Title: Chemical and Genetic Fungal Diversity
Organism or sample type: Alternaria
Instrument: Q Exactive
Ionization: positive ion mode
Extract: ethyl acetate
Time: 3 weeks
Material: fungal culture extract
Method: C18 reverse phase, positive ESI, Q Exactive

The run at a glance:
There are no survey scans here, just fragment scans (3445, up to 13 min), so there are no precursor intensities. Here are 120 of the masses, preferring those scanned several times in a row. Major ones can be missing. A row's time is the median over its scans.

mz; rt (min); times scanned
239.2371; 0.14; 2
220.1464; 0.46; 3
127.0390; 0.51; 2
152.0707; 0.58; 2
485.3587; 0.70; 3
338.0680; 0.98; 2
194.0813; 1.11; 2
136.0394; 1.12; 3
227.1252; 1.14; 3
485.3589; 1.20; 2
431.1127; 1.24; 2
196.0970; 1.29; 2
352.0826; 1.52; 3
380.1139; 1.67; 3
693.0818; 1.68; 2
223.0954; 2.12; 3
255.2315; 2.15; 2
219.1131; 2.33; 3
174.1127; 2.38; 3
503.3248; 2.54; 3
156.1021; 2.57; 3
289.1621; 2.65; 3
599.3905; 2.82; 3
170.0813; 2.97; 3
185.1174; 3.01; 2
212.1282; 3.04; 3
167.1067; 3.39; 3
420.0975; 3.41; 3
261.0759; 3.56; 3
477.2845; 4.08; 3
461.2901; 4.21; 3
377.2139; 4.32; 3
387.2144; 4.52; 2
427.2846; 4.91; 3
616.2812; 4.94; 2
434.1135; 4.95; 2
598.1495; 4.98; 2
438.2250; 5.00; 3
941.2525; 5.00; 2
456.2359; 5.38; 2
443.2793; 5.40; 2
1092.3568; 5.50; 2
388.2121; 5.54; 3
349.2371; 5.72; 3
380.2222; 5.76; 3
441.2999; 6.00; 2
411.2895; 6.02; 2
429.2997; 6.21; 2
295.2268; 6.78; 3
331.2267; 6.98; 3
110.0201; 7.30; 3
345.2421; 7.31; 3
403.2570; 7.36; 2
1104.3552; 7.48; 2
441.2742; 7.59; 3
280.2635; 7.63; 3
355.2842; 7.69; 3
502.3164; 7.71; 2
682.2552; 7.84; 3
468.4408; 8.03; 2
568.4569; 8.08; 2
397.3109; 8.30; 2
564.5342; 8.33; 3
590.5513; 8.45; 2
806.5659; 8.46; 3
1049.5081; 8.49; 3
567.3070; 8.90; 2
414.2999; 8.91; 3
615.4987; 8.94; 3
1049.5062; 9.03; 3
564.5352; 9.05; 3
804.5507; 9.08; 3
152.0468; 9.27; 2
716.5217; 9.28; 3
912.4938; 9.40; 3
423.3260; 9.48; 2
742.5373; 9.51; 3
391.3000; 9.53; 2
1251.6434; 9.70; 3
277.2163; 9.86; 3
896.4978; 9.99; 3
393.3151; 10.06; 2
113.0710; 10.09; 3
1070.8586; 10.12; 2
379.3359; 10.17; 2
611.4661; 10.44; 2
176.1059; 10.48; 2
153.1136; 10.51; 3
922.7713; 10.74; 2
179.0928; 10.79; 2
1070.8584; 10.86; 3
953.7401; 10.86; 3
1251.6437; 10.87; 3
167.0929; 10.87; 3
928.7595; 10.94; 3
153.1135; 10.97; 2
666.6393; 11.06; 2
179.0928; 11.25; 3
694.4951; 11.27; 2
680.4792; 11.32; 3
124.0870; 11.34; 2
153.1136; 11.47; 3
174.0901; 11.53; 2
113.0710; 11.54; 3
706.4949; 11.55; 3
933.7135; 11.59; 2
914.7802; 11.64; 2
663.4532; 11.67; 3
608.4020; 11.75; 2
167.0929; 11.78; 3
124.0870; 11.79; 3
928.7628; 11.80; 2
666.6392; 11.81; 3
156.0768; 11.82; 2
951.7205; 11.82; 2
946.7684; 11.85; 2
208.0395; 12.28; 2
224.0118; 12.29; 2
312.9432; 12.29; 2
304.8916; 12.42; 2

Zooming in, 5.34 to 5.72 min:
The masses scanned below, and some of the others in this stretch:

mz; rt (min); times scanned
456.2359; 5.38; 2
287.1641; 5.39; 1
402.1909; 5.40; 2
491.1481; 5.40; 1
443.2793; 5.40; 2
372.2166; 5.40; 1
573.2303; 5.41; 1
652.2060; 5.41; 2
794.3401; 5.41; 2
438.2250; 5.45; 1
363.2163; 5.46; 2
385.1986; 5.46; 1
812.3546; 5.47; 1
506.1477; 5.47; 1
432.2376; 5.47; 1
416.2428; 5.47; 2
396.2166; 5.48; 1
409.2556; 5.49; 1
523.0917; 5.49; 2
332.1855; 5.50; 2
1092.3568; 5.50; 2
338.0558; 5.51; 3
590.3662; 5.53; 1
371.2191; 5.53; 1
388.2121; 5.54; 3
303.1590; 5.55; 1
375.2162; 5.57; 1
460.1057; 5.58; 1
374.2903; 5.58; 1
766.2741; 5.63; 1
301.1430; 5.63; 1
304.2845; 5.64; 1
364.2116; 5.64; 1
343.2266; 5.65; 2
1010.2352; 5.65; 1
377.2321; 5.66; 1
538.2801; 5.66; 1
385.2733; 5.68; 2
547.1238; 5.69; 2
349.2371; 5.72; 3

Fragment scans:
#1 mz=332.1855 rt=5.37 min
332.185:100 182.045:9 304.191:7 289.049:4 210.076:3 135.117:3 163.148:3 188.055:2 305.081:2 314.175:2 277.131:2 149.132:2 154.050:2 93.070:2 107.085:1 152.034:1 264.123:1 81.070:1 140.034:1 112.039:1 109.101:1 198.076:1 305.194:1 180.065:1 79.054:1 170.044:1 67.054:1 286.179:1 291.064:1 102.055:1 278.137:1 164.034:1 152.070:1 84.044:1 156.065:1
Composition C19H26NO4+; not identified further. Confidence 0.93.
Peak assignments:
- 67.054 C5H7+
- 79.054 C6H7+
- 81.070 C6H9+
- 84.044 C4H6NO+
- 93.070 C7H9+
- 102.055 C4H8NO2+
- 107.085 C8H11+
- 109.101 C8H13+
- 112.039 C5H6NO2+
- 135.117 C10H15+
- 140.034 C6H6NO3+
- 149.132 C11H17+
- 152.034 C7H6NO3+
- 152.070 C8H10NO2+
- 154.050 C7H8NO3+
- 156.065 C7H10NO3+
- 163.148 C12H19+
- 164.034 C8H6NO3+
- 170.044 C7H8NO4+
- 180.065 C9H10NO3+
- 182.045 C8H8NO4+
- 198.076 C9H12NO4+
- 210.076 C10H12NO4+
- 264.123 C14H18NO4+ (loss of C5H8)
- 277.131 C15H19NO4+•
- 286.179 C18H24NO2+ (loss of CH2O2)
- 304.191 C18H26NO3+ (loss of CO)
- 314.175 C19H24NO3+ (loss of H2O)
- 332.185 C19H26NO4+ (precursor)

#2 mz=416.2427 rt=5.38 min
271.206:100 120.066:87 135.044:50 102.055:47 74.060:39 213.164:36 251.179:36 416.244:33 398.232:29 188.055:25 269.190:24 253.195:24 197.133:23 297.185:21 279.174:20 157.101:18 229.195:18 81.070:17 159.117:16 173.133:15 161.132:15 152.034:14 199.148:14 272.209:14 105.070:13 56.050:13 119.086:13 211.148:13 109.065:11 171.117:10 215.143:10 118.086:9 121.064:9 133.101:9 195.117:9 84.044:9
Composition C24H34NO5+; not identified further. Confidence 0.99.
Peak assignments:
- 56.050 C3H6N+
- 74.060 C3H8NO+
- 81.070 C6H9+
- 84.044 C4H6NO+
- 102.055 C4H8NO2+
- 105.070 C8H9+
- 109.065 C7H9O+
- 118.086 C5H12NO2+
- 119.086 C9H11+
- 120.066 C4H10NO3+
- 121.064 C8H9O+
- 133.101 C10H13+
- 135.044 C8H7O2+
- 152.034 C7H6NO3+
- 157.101 C12H13+
- 159.117 C12H15+
- 161.132 C12H17+
- 171.117 C13H15+
- 173.133 C13H17+
- 188.055 C7H10NO5+
- 195.117 C15H15+
- 197.133 C15H17+
- 199.148 C15H19+
- 211.148 C16H19+
- 213.164 C16H21+
- 215.143 C15H19O+
- 229.195 C17H25+
- 251.179 C19H23+
- 253.195 C19H25+
- 269.190 C19H25O+
- 271.206 C19H27O+
- 279.174 C20H23O+
- 297.185 C20H25O2+
- 398.232 C24H32NO4+ (loss of H2O)
- 416.244 C24H34NO5+ (precursor)

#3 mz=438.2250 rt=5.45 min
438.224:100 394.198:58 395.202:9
C24H33NNaO5+; most likely C24H33NO5 as [M+Na]+. No structure assigned. Confidence 0.96.
Peak assignments:
- 394.198 C22H29NNaO4+ (loss of C2H4O)
- 438.224 C24H33NNaO5+ (precursor)

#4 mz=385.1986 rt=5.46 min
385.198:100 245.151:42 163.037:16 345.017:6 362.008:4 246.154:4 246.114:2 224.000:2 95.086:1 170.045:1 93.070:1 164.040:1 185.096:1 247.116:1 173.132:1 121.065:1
Composition C21H30NaO5+; not identified further. Confidence 0.95.
Peak assignments:
- 163.037 C7H8NaO3+
- 245.151 C14H22NaO2+
- 385.198 C21H30NaO5+ (precursor)
Structure candidates for C21H30O5 [M+Na]+, most likely first:
- Talarolutin A, CC1CC(=O)C2=C(O1)OC1(C)CCC3C(C)(C)C(O)CC(=O)C3(C)C1C2, p=6%
- CC1CC(=O)C2=C(O1)OC1(C)CCC3(O)C(C)(C)CCC(=O)C3(C)C1C2, p=4%
- other, p=90%

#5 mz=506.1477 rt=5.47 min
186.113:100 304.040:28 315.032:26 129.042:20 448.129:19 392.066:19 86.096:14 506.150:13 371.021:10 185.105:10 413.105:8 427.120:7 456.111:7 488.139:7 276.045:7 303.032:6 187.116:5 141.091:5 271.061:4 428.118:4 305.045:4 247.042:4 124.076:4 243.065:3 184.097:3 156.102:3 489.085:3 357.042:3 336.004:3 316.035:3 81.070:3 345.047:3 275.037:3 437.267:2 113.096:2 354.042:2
Low-mass fragments fit 86.096 C5H12N+.

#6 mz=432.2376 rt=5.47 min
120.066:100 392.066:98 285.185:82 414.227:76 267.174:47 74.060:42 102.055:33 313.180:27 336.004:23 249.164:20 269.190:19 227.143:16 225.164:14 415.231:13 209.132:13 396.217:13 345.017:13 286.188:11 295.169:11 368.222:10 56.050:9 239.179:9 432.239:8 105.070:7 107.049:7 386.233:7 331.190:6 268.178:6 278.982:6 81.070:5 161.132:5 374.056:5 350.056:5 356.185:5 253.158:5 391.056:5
Composition C24H34NO6+; not identified further. Confidence 1.00.
Peak assignments:
- 56.050 C3H6N+
- 74.060 C3H8NO+
- 81.070 C6H9+
- 102.055 C4H8NO2+
- 105.070 C8H9+
- 107.049 C7H7O+
- 120.066 C4H10NO3+
- 161.132 C12H17+
- 209.132 C16H17+
- 225.164 C17H21+
- 227.143 C16H19O+
- 239.179 C18H23+
- 249.164 C19H21+
- 253.158 C18H21O+
- 267.174 C19H23O+
- 269.190 C19H25O+
- 285.185 C19H25O2+
- 295.169 C20H23O2+
- 313.180 C20H25O3+
- 331.190 C20H27O4+
- 356.185 C21H26NO4+ (loss of C3H8O2)
- 368.222 C23H30NO3+ (loss of CH2O2 + H2O)
- 386.233 C23H32NO4+ (loss of CH2O2)
- 396.217 C24H30NO4+ (loss of 2 H2O)
- 414.227 C24H32NO5+ (loss of H2O)
- 432.239 C24H34NO6+ (precursor)

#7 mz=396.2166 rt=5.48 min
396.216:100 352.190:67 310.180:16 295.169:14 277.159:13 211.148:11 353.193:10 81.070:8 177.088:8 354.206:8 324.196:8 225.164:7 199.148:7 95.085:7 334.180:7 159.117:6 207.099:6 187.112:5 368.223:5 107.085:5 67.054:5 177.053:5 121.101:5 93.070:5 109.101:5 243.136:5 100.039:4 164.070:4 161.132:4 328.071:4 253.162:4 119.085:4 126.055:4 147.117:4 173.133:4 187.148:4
Composition C24H30NO4+; not identified further. Confidence 0.99.
Peak assignments:
- 67.054 C5H7+
- 81.070 C6H9+
- 93.070 C7H9+
- 95.085 C7H11+
- 100.039 C4H6NO2+
- 107.085 C8H11+
- 109.101 C8H13+
- 119.085 C9H11+
- 121.101 C9H13+
- 126.055 C6H8NO2+
- 147.117 C11H15+
- 159.117 C12H15+
- 161.132 C12H17+
- 164.070 C9H10NO2+
- 173.133 C13H17+
- 187.112 C13H15O+
- 187.148 C14H19+
- 199.148 C15H19+
- 211.148 C16H19+
- 225.164 C17H21+
- 277.159 C20H21O+
- 295.169 C20H23O2+
- 310.180 C20H24NO2+ (loss of C4H6O2)
- 324.196 C21H26NO2+ (loss of C3H4O2)
- 334.180 C22H24NO2+ (loss of C2H6O2)
- 352.190 C22H26NO3+ (loss of C2H4O)
- 354.206 C22H28NO3+ (loss of C2H2O)
- 368.223 C23H30NO3+ (loss of CO)
- 396.216 C24H30NO4+ (precursor)

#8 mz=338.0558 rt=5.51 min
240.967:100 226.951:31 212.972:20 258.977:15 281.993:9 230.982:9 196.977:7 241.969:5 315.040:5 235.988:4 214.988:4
Likely inorganic or metal-containing ion. Confidence 0.80.

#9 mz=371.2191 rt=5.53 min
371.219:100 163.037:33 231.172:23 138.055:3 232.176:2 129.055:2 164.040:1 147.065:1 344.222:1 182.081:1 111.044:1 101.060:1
C21H32NaO4+; most likely C21H32O4 as [M+Na]+. No structure assigned. Confidence 0.90.
Peak assignments:
- 129.055 C6H9O3+
- 163.037 C7H8NaO3+
- 231.172 C14H24NaO+
- 371.219 C21H32NaO4+ (precursor)
Structure candidates for C21H32O4 [M+Na]+, most likely first:
- ACTG toxin B, CC(C)=CCC=C(C)C1CCC(C)(O)C1CC1=C(O)CCC(O)C1=O, p=6%
- CC(C)=CCCC(C)C1(O)CCC2(C)OC3=C(CC21)C(=O)C(O)CC3, p=6%
- Tricycloalternarene I, CC(C)=CCCC(C)(O)C1CCC2(C)OC3=C(CC12)C(=O)C(O)CC3, p=4%
- other, p=84%

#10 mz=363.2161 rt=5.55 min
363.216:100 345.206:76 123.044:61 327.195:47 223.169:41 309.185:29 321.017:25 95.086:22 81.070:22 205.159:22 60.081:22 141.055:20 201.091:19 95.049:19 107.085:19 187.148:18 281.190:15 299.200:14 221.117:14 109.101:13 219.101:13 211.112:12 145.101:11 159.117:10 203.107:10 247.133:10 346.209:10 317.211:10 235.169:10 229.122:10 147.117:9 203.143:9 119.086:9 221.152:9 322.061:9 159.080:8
C21H31O5+; most likely C21H30O5 as [M+H]+. No structure assigned. Confidence 0.95.
Peak assignments:
- 81.070 C6H9+
- 95.049 C6H7O+
- 95.086 C7H11+
- 107.085 C8H11+
- 109.101 C8H13+
- 119.086 C9H11+
- 123.044 C7H7O2+
- 141.055 C7H9O3+
- 145.101 C11H13+
- 147.117 C11H15+
- 159.080 C11H11O+
- 159.117 C12H15+
- 187.148 C14H19+
- 201.091 C13H13O2+
- 203.107 C13H15O2+
- 203.143 C14H19O+
- 205.159 C14H21O+
- 219.101 C13H15O3+
- 221.117 C13H17O3+
- 223.169 C14H23O2+
- 229.122 C15H17O2+
- 235.169 C15H23O2+
- 247.133 C15H19O3+
- 281.190 C20H25O+
- 299.200 C20H27O2+ (loss of CH2O2 + H2O)
- 309.185 C21H25O2+ (loss of 3 H2O)
- 317.211 C20H29O3+ (loss of CH2O2)
- 327.195 C21H27O3+ (loss of 2 H2O)
- 345.206 C21H29O4+ (loss of H2O)
- 363.216 C21H31O5+ (precursor)
Structure candidates for C21H30O5 [M+H]+, most likely first:
- Tricycloalternarene K, CC(CCCC(C)C1=CCC2(C)OC3=C(CC12)C(=O)CCC3O)C(=O)O, p=8%
- CC(CCCC(C)C1=CCC2(C)OC3=C(CC12)C(=O)C(O)CC3)C(=O)O, p=4%
- CC(C=O)=CCCC(C)C1=CCC(C)(O)C1CC1=C(O)CCC(O)C1=O, p=3%
- other, p=85%

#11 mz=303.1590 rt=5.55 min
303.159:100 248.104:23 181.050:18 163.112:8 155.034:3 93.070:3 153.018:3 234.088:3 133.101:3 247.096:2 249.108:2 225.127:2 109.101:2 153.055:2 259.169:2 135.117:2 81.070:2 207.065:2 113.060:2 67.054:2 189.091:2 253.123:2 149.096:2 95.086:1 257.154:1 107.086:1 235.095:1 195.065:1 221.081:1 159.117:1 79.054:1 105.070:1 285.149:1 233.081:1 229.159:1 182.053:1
Composition C18H23O4+; not identified further. Confidence 0.98.
Peak assignments:
- 67.054 C5H7+
- 79.054 C6H7+
- 81.070 C6H9+
- 93.070 C7H9+
- 95.086 C7H11+
- 105.070 C8H9+
- 107.086 C8H11+
- 109.101 C8H13+
- 113.060 C6H9O2+
- 133.101 C10H13+
- 135.117 C10H15+
- 149.096 C10H13O+
- 153.018 C7H5O4+
- 153.055 C8H9O3+
- 155.034 C7H7O4+
- 159.117 C12H15+
- 163.112 C11H15O+
- 181.050 C9H9O4+
- 189.091 C12H13O2+
- 195.065 C10H11O4+
- 207.065 C11H11O4+ (loss of C7H12)
- 221.081 C12H13O4+ (loss of C6H10)
- 225.127 C16H17O+ (loss of C2H6O3)
- 229.159 C16H21O+ (loss of C2H2O3)
- 233.081 C13H13O4+ (loss of C5H10)
- 234.088 C13H14O4+•
- 247.096 C14H15O4+ (loss of C4H8)
- 248.104 C14H16O4+•
- 253.123 C17H17O2+
- 257.154 C17H21O2+ (loss of CH2O2)
- 259.169 C17H23O2+ (loss of CO2)
- 285.149 C18H21O3+ (loss of H2O)
- 303.159 C18H23O4+ (precursor)

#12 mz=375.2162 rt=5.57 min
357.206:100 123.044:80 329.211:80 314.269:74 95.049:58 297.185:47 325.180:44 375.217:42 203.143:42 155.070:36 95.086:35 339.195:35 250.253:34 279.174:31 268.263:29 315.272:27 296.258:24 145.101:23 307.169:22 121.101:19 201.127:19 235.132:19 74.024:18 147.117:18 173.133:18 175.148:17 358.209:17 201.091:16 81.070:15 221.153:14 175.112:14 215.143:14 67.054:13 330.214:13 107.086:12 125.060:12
Composition C22H31O5+; not identified further. Confidence 0.97. Class: Prenol lipids.
Peak assignments:
- 67.054 C5H7+
- 81.070 C6H9+
- 95.049 C6H7O+
- 95.086 C7H11+
- 107.086 C8H11+
- 121.101 C9H13+
- 123.044 C7H7O2+
- 125.060 C7H9O2+
- 145.101 C11H13+
- 147.117 C11H15+
- 155.070 C8H11O3+
- 173.133 C13H17+
- 175.112 C12H15O+
- 175.148 C13H19+
- 201.091 C13H13O2+
- 201.127 C14H17O+
- 203.143 C14H19O+
- 215.143 C15H19O+
- 221.153 C14H21O2+
- 235.132 C14H19O3+
- 279.174 C20H23O+
- 297.185 C20H25O2+ (loss of C2H6O3)
- 307.169 C21H23O2+
- 325.180 C21H25O3+
- 329.211 C21H29O3+ (loss of CH2O2)
- 339.195 C22H27O3+ (loss of 2 H2O)
- 357.206 C22H29O4+ (loss of H2O)
- 375.217 C22H31O5+ (precursor)

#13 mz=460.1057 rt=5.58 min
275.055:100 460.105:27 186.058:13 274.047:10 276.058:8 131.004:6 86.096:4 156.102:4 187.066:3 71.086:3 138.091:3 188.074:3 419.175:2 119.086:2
Candidate ion formulas, none certain: C22H22NO8S+ 0.32.

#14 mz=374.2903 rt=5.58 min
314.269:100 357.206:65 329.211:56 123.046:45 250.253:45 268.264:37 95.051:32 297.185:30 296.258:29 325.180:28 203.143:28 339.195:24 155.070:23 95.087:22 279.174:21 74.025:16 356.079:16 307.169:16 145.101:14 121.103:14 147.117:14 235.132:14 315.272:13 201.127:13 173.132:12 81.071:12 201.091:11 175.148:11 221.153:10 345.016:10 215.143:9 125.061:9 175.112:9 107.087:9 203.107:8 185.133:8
Composition C20H40NO5+; not identified further. A better scan would help confirm this. Some main peaks are unassigned, so the spectrum may be mixed.

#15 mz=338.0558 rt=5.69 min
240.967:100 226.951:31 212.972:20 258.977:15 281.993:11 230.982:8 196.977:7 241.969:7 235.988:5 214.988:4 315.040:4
Likely inorganic or metal-containing ion. Confidence 0.80.

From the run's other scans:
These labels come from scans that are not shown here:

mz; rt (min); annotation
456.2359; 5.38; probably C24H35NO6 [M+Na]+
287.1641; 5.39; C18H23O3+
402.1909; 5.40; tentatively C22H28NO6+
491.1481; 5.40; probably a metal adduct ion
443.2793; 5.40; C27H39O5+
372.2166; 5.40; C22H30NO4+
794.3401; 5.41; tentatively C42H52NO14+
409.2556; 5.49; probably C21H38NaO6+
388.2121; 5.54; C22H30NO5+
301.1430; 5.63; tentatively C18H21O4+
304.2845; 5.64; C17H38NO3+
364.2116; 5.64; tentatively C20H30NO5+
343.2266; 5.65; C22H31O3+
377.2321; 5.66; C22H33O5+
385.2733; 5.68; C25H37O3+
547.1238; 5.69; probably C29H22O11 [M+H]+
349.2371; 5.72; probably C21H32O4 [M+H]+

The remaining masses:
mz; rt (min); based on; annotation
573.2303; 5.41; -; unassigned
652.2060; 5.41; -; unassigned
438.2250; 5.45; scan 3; probably C24H33NO5 [M+Na]+
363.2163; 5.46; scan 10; probably C21H30O5 [M+H]+
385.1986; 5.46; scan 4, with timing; probably [M+Na]+ of the molecule that gives 363.2163 (C21H30O5)
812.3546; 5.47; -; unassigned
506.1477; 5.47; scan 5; unassigned
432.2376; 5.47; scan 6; C24H34NO6+
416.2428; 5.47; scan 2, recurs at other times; C24H34NO5+ (perhaps background, or a peak's tail)
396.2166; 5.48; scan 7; C24H30NO4+
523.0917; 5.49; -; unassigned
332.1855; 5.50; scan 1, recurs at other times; C19H26NO4+ (perhaps background, or a peak's tail)
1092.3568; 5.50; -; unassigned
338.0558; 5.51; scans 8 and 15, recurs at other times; probably an inorganic or metal-containing ion (perhaps background, or a peak's tail)
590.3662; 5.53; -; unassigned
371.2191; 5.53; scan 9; probably C21H32O4 [M+Na]+
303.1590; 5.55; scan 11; C18H23O4+
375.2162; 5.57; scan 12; C22H31O5+
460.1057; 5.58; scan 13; unassigned
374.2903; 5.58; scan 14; probably C20H40NO5+ (the spectrum may be mixed)
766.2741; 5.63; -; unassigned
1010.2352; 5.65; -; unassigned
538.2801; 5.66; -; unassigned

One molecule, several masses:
- At 5.46 min, 2 masses probably come from one molecule, C21H30O5: 363.2163 [M+H]+ and 385.1986 [M+Na]+.